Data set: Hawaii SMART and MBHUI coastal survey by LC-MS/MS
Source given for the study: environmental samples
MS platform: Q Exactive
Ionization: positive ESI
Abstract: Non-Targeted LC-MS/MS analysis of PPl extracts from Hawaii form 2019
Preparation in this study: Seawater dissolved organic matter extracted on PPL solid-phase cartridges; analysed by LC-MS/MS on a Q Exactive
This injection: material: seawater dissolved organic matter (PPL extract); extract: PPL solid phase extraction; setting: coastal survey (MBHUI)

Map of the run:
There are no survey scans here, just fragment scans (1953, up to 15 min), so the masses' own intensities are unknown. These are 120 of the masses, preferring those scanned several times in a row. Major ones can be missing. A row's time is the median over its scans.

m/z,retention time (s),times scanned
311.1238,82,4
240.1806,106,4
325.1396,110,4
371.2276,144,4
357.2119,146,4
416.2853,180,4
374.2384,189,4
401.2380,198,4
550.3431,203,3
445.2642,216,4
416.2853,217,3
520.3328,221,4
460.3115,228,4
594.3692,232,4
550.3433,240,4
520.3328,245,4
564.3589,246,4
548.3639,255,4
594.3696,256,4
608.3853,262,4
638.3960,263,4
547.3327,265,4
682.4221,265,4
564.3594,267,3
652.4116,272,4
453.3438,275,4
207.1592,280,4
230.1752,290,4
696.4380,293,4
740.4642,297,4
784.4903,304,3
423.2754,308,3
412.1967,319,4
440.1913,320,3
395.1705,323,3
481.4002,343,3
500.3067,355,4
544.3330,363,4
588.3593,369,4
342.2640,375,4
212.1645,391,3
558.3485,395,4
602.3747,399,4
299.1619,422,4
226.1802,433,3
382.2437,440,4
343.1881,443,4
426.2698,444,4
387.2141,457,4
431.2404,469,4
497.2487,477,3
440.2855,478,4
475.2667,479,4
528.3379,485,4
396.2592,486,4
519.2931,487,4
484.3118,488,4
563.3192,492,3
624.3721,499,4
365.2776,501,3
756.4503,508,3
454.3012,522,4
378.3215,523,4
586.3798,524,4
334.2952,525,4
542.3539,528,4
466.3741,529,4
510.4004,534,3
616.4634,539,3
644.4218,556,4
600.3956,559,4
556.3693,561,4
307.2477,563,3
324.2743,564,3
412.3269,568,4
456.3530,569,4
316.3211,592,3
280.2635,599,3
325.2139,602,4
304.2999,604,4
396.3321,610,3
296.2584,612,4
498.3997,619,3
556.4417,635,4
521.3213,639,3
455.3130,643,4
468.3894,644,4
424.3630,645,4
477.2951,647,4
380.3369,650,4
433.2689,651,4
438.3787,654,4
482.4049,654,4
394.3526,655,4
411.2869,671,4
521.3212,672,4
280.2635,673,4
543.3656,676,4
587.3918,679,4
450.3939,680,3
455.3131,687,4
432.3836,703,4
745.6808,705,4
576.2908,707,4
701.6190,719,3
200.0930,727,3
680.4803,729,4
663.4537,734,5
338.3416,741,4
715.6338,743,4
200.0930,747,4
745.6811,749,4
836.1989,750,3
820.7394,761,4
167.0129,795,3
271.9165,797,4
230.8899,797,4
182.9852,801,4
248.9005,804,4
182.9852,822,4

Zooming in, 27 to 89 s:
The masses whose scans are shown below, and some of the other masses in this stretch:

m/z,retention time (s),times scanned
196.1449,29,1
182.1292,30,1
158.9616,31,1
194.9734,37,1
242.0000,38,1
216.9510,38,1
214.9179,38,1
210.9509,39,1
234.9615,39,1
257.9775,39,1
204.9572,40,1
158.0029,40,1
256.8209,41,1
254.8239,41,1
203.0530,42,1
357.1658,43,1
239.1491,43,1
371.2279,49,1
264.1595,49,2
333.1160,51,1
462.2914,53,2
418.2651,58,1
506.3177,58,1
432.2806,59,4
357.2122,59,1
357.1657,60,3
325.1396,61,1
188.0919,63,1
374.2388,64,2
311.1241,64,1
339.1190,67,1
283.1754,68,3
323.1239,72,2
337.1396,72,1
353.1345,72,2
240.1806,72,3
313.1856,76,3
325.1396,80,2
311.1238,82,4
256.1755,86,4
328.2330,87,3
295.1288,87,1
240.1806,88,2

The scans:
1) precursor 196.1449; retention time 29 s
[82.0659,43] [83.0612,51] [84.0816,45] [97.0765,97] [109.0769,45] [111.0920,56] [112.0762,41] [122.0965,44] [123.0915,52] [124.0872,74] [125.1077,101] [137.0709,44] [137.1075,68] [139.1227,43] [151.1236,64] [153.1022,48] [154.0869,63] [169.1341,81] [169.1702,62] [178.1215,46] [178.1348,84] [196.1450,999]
Ion formula probably C10H18N3O+. (p = 0.67).
Assigned peaks: 196.1450: C10H18N3O+ precursor | 178.1348: C10H16N3+ loss of H2O | 169.1341: C9H17N2O+ loss of HCN | 153.1022: C8H13N2O+ loss of C2H5N | 151.1236: C9H15N2+ loss of CH3NO | 139.1227: C8H15N2+ loss of C2H3NO | 137.1075: C8H13N2+ loss of C2H5NO | 137.0709: C7H9N2O+ loss of C3H9N | 125.1077: C7H13N2+ loss of C3H5NO | 124.0872: C6H10N3+ loss of C4H8O | 123.0915: C7H11N2+ loss of C3H7NO | 122.0965: C8H12N+ loss of C2H6N2O | 112.0762: C6H10NO+ loss of C4H8N2 | 111.0920: C6H11N2+ loss of C4H7NO | 109.0769: C6H9N2+ loss of C4H9NO | 97.0765: C5H9N2+ loss of C5H9NO | 84.0816: C5H10N+ loss of C5H8N2O | 83.0612: C4H7N2+ loss of C6H11NO | 82.0659: C5H8N+ loss of C5H10N2O

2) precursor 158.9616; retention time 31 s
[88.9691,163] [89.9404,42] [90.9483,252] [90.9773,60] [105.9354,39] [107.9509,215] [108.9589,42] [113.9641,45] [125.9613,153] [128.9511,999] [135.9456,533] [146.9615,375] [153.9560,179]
Likely salt cluster ion. (p = 0.80)

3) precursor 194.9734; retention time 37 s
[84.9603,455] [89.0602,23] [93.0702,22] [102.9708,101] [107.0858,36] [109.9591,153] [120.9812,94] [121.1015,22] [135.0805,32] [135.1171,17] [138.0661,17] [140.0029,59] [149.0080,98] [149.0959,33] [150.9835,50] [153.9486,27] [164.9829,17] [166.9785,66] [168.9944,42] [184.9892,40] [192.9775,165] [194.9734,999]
Probably not a sample metabolite as such: calcium adduct ion, CaC4H8O4Cl+. (p = 0.54)

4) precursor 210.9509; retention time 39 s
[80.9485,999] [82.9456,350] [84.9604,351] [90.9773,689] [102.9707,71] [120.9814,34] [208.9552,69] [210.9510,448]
Likely inorganic or metal-containing ion. (p = 0.80)

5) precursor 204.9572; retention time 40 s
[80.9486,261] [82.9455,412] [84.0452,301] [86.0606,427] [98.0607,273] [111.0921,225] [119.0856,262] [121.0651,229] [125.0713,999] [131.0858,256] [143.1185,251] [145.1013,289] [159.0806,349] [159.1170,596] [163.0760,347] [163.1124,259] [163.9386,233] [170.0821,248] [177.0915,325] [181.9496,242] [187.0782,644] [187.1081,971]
Likely inorganic or metal-containing ion. A better scan would help confirm this. (p = 0.78)

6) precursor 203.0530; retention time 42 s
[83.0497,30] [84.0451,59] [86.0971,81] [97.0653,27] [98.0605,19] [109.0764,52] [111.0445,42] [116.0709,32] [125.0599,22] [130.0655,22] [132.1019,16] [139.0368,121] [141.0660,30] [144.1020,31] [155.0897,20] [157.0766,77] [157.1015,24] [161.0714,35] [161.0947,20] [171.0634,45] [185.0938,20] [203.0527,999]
Mass differences fit CH2O2 + H2O to 139.0368. Small ions: 157.0766 C10H9N2+, 130.0655 C9H8N+, 98.0605 C5H8NO+, 84.0451 C4H6NO+. Formula: undetermined. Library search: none.

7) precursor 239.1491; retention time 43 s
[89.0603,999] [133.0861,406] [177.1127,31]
[M+H]+ of C10H22O6, probably pentaethylene glycol, OCCOCCOCCOCCOCCO. (p = 0.90).
Candidates for C10H22O6 [M+H]+, with the chance of each: pentaethylene glycol, OCCOCCOCCOCCOCCO (90%) | not listed (10%)
Assigned peaks: 89.0603: C4H9O2+ (piece *CCOCCO)

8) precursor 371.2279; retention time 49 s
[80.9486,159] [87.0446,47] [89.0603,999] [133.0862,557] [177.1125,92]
[M+H]+ of C16H34O9: Octaethylene glycol, OCCOCCOCCOCCOCCOCCOCCOCCO. (p = 0.91). Likely class: Organooxygen compounds.
Candidates for C16H34O9 [M+H]+, with the chance of each: Octaethylene glycol, OCCOCCOCCOCCOCCOCCOCCOCCO (91%) | not listed (9%)
Assigned peaks: 177.1125: C8H17O4+ (piece *CCOCCOCCOCCO) | 89.0603: C4H9O2+ (piece *CCOCCO) | 87.0446: C4H7O2+

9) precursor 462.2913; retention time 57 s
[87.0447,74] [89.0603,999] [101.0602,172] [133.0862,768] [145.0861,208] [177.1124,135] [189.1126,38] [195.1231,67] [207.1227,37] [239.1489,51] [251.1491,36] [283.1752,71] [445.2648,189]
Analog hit: undecaethylene glycol | OCCOCCOCCOCCOCCOCCOCCOCCOCCOCCOCCO | [M+NH4]+ | delta -58.0419 | -C3H6O. 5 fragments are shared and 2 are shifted. Formula C19H40O11, [M+NH4]+. Treat the relationship as a lead only.
Assigned peaks: 445.2648: C19H41O11+ loss of NH3 | 177.1124: C8H17O4+ | 89.0603: C4H9O2+ | 87.0447: C4H7O2+

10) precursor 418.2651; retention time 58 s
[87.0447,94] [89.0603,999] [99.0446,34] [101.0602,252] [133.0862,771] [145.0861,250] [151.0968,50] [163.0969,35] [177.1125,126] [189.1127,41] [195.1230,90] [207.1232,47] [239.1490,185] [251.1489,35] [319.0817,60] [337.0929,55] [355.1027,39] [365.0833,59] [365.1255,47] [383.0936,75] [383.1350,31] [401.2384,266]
C17H40NO10+; most likely C17H36O10 as [M+NH4]+. No structure assigned. (p = 0.99).
Assigned peaks: 401.2384: C17H37O10+ loss of NH3 | 239.1490: C10H23O6+ loss of C7H17NO4 | 207.1232: C9H19O5+ | 195.1230: C8H19O5+ | 189.1127: C9H17O4+ | 177.1125: C8H17O4+ | 151.0968: C6H15O4+ | 145.0861: C7H13O3+ | 101.0602: C5H9O2+ | 89.0603: C4H9O2+ | 87.0447: C4H7O2+

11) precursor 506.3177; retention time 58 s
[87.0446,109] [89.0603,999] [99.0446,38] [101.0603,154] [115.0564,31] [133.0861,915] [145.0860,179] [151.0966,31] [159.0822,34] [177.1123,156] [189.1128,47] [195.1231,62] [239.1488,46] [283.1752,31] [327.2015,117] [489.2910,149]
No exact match. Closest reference: undecaethylene glycol, OCCOCCOCCOCCOCCOCCOCCOCCOCCOCCOCCO ([M+NH4]+ 520.3328), shifted by -14.0157 (-CH2). (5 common, 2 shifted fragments) Formula C21H44O12, [M+NH4]+. The formula is firmer than the structure.
Assigned peaks: 489.2910: C21H45O12+ loss of NH3 | 177.1123: C8H17O4+ | 89.0603: C4H9O2+ | 87.0446: C4H7O2+

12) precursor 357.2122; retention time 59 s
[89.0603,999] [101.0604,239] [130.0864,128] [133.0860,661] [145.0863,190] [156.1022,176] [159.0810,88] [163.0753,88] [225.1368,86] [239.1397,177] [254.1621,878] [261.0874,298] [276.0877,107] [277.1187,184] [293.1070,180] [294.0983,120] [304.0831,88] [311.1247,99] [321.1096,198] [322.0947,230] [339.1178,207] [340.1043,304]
Ion formula probably C15H33O9+. Another ion of the same compound would help confirm this.

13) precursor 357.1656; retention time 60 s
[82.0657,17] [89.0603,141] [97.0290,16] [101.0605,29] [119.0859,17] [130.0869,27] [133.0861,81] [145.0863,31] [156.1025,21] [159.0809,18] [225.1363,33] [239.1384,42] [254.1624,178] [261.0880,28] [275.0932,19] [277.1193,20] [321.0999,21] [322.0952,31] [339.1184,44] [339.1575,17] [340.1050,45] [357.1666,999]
Small ions: 156.1025 C8H14NO2+, 145.0863 C7H13O3+, 130.0869 C6H12NO2+, 119.0859 C9H11+, 101.0605 C5H9O2+, 97.0290 C5H5O2+, 89.0603 C4H9O2+, 82.0657 C5H8N+. Formula: undetermined. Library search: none.

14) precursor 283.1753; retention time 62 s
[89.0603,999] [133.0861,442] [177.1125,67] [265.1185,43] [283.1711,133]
C12H26O7, seen as [M+H]+. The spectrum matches Hexaethylene glycol, OCCOCCOCCOCCOCCOCCO (MSI level 2). Regioisomers cannot be ruled out by MS2.
Assigned peaks: 177.1125: C8H17O4+ (piece *CCOCCOCCOCCO) | 89.0603: C4H9O2+ (piece *CCOCCO)

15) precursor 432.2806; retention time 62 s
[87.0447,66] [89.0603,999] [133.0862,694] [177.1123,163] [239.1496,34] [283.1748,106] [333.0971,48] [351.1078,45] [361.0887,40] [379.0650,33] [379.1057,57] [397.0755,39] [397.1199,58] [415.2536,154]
[M+NH4]+ of C18H38O10, probably Nonaethylene glycol, OCCOCCOCCOCCOCCOCCOCCOCCOCCO. (p = 0.85).
Candidates for C18H38O10 [M+NH4]+, with the chance of each: Nonaethylene glycol, OCCOCCOCCOCCOCCOCCOCCOCCOCCO (85%) | not listed (15%)
Assigned peaks: 177.1123: C8H17O4+ (piece *CCOCCOCCOCCO) | 89.0603: C4H9O2+ (piece *CCOCCO) | 87.0447: C4H7O2+

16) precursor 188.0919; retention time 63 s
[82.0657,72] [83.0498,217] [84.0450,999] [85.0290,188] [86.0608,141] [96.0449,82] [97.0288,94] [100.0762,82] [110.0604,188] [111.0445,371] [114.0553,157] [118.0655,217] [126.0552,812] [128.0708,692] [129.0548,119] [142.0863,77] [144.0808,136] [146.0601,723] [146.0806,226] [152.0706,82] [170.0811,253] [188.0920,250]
The ion is C8H14NO4+. (p = 1.00).
Assigned peaks: 188.0920: C8H14NO4+ precursor | 170.0811: C8H12NO3+ loss of H2O | 152.0706: C8H10NO2+ loss of 2 H2O | 142.0863: C7H12NO2+ loss of CH2O2 | 129.0548: C6H9O3+ loss of C2H5NO | 128.0708: C6H10NO2+ loss of C2H4O2 | 126.0552: C6H8NO2+ loss of C2H6O2 | 114.0553: C5H8NO2+ loss of C3H6O2 | 111.0445: C6H7O2+ loss of C2H7NO2 | 110.0604: C6H8NO+ loss of C2H6O3 | 100.0762: C5H10NO+ loss of C3H4O3 | 97.0288: C5H5O2+ loss of C3H9NO2 | 96.0449: C5H6NO+ loss of C3H8O3 | 86.0608: C4H8NO+ loss of C4H6O3 | 85.0290: C4H5O2+ loss of C4H9NO2 | 84.0450: C4H6NO+ loss of C4H8O3 | 83.0498: C5H7O+ loss of C3H7NO3 | 82.0657: C5H8N+ loss of C3H6O4

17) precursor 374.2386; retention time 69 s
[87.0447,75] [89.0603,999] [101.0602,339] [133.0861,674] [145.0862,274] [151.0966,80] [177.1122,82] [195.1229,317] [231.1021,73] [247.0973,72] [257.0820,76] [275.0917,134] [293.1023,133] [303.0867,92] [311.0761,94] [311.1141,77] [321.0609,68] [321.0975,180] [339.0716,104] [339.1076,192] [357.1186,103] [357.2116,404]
C15H36NO9+; most likely C15H32O9 as [M+NH4]+. No structure assigned. (p = 0.98).
Assigned peaks: 195.1229: C8H19O5+ loss of C7H17NO4 | 177.1122: C8H17O4+ | 151.0966: C6H15O4+ | 145.0862: C7H13O3+ | 101.0602: C5H9O2+ | 89.0603: C4H9O2+ | 87.0447: C4H7O2+

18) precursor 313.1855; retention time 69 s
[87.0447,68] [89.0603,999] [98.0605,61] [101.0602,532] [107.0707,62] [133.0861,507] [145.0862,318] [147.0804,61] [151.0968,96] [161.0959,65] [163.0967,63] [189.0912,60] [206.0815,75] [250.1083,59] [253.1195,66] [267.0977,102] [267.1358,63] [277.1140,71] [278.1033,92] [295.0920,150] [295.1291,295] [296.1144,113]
Candidate ion formulas, none certain: C13H29O8+, score 0.72. Top candidate: [M+H]+ of C13H28O8. Under C13H29O8+: fragments: 163.0967 C7H15O4+, 161.0959 C11H13O+, 151.0968 C6H15O4+, 147.0804 C10H11O+, 145.0862 C7H13O3+, 107.0707 C4H11O3+, 101.0602 C5H9O2+, 89.0603 C4H9O2+, 87.0447 C4H7O2+. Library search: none.

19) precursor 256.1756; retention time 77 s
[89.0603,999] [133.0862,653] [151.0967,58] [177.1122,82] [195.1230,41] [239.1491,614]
[M+NH4]+ of C10H22O6: pentaethylene glycol, OCCOCCOCCOCCOCCO. (p = 0.91). Likely class: Organooxygen compounds.
Candidates for C10H22O6 [M+NH4]+, with the chance of each: pentaethylene glycol, OCCOCCOCCOCCOCCO (91%) | not listed (9%)
Assigned peaks: 239.1491: C10H23O6+ loss of NH3 | 195.1230: C8H19O5+ (piece *OCCOCCOCCOCCO) | 177.1122: C8H17O4+ (piece *CCOCCOCCOCCO) | 151.0967: C6H15O4+ (piece *OCCOCCOCCO) | 89.0603: C4H9O2+ (piece *CCOCCO)

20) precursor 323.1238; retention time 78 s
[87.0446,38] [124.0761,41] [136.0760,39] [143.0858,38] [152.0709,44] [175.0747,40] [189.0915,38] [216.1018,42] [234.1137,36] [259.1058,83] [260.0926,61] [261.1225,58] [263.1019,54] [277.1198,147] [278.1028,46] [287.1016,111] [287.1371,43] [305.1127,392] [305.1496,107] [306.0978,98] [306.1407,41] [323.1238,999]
The ion is C15H19N2O6+.

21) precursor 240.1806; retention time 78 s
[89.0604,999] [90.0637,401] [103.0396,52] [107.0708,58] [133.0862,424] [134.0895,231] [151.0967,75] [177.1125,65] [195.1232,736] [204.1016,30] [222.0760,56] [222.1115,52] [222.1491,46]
C10H26NO5+; most likely C10H22O5 as [M+NH4]+. No structure assigned. (p = 0.91). Likely class: Organooxygen compounds.
Candidates for C10H22O5 [M+NH4]+, with the chance of each: 3,6,9,12-Tetraoxatetradecan-1-ol, CCOCCOCCOCCOCCO (43%) | not listed (57%)
Assigned peaks: 195.1232: C8H19O5+ loss of C2H7N | 177.1125: C8H17O4+ | 151.0967: C6H15O4+ loss of C4H11NO | 107.0708: C4H11O3+ loss of C6H15NO2 | 103.0396: C4H7O3+ | 89.0604: C4H9O2+

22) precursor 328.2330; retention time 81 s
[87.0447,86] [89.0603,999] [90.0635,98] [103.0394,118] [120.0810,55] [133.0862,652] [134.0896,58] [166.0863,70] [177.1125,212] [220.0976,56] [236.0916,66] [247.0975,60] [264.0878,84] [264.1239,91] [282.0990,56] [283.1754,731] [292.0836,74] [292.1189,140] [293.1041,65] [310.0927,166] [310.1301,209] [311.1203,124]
C14H34NO7+; most likely C14H30O7 as [M+NH4]+. No structure assigned. (p = 0.95).
Assigned peaks: 283.1754: C12H27O7+ loss of C2H7N | 177.1125: C8H17O4+ | 166.0863: C9H12NO2+ | 103.0394: C4H7O3+ | 89.0603: C4H9O2+ | 87.0447: C4H7O2+

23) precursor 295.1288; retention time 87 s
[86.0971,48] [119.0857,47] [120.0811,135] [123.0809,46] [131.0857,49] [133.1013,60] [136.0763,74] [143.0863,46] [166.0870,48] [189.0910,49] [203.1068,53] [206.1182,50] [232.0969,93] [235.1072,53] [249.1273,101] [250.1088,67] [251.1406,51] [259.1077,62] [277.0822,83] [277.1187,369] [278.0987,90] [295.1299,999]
The ion is C14H19N2O5+. (p = 1.00).
Assigned peaks: 295.1299: C14H19N2O5+ precursor | 277.1187: C14H17N2O4+ loss of H2O | 259.1077: C14H15N2O3+ loss of 2 H2O | 251.1406: C13H19N2O3+ loss of CO2 | 250.1088: C13H16NO4+ loss of CH3NO | 232.0969: C13H14NO3+ loss of CH5NO2 | 206.1182: C12H16NO2+ loss of C2H3NO3 | 203.1068: C13H15O2+ loss of CH4N2O3 | 189.0910: C12H13O2+ loss of C2H6N2O3 | 166.0870: C9H12NO2+ loss of C5H7NO3 | 143.0863: C11H11+ loss of C3H8N2O5 | 136.0763: C8H10NO+ loss of C6H9NO4 | 131.0857: C10H11+ loss of C4H8N2O5 | 123.0809: C8H11O+ loss of C6H8N2O4 | 120.0811: C8H10N+ loss of C6H9NO5 | 119.0857: C9H11+ loss of C5H8N2O5 | 86.0971: C5H12N+

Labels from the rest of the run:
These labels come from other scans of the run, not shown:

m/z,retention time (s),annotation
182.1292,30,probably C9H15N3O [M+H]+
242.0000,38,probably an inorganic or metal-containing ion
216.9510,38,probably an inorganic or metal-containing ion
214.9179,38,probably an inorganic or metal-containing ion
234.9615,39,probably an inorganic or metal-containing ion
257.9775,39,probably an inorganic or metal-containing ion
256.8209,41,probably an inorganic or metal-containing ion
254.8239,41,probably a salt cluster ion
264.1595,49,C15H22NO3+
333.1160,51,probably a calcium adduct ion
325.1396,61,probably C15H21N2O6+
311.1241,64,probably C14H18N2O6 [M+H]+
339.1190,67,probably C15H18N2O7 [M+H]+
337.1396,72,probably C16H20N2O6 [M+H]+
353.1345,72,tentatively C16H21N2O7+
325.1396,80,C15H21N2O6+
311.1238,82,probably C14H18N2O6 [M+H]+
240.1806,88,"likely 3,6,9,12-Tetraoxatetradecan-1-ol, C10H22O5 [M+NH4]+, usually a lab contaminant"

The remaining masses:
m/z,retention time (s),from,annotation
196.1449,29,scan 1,tentatively C10H18N3O+
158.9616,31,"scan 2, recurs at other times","probably a salt cluster ion (perhaps background, or a peak's tail)"
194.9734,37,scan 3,probably a calcium adduct ion
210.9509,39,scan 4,probably an inorganic or metal-containing ion
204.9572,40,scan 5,probably an inorganic or metal-containing ion
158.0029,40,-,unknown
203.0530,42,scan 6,unknown
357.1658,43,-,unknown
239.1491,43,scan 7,"likely pentaethylene glycol, C10H22O6 [M+H]+, usually a lab contaminant"
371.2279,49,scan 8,"Octaethylene glycol, C16H34O9 [M+H]+, usually a lab contaminant"
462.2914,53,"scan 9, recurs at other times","probably C19H40O11 [M+NH4]+ (perhaps background, or a peak's tail)"
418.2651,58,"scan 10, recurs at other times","probably C17H36O10 [M+NH4]+ (perhaps background, or a peak's tail)"
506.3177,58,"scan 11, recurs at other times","probably C21H44O12 [M+NH4]+ (perhaps background, or a peak's tail)"
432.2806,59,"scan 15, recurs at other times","likely Nonaethylene glycol, C18H38O10 [M+NH4]+, usually a lab contaminant (perhaps background, or a peak's tail)"
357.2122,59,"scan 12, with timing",probably [M+H]+ of the molecule that gives 374.2388 (C15H32O9)
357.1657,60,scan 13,unknown
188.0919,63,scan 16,C8H14NO4+
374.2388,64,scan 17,probably C15H32O9 [M+NH4]+
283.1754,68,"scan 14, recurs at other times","putatively Hexaethylene glycol, C12H26O7 [M+H]+, usually a lab contaminant (perhaps background, or a peak's tail)"
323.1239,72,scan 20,probably C15H19N2O6+
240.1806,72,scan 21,probably C10H22O5 [M+NH4]+
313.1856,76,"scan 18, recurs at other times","unknown (perhaps background, or a peak's tail)"
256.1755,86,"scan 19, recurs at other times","pentaethylene glycol, C10H22O6 [M+NH4]+, usually a lab contaminant (perhaps background, or a peak's tail)"
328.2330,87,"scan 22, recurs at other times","probably C14H30O7 [M+NH4]+ (perhaps background, or a peak's tail)"
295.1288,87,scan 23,C14H19N2O5+

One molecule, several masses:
- At 64 s, 2 masses probably come from one molecule, C15H32O9: 374.2388 [M+NH4]+ and 357.2122 [M+H]+.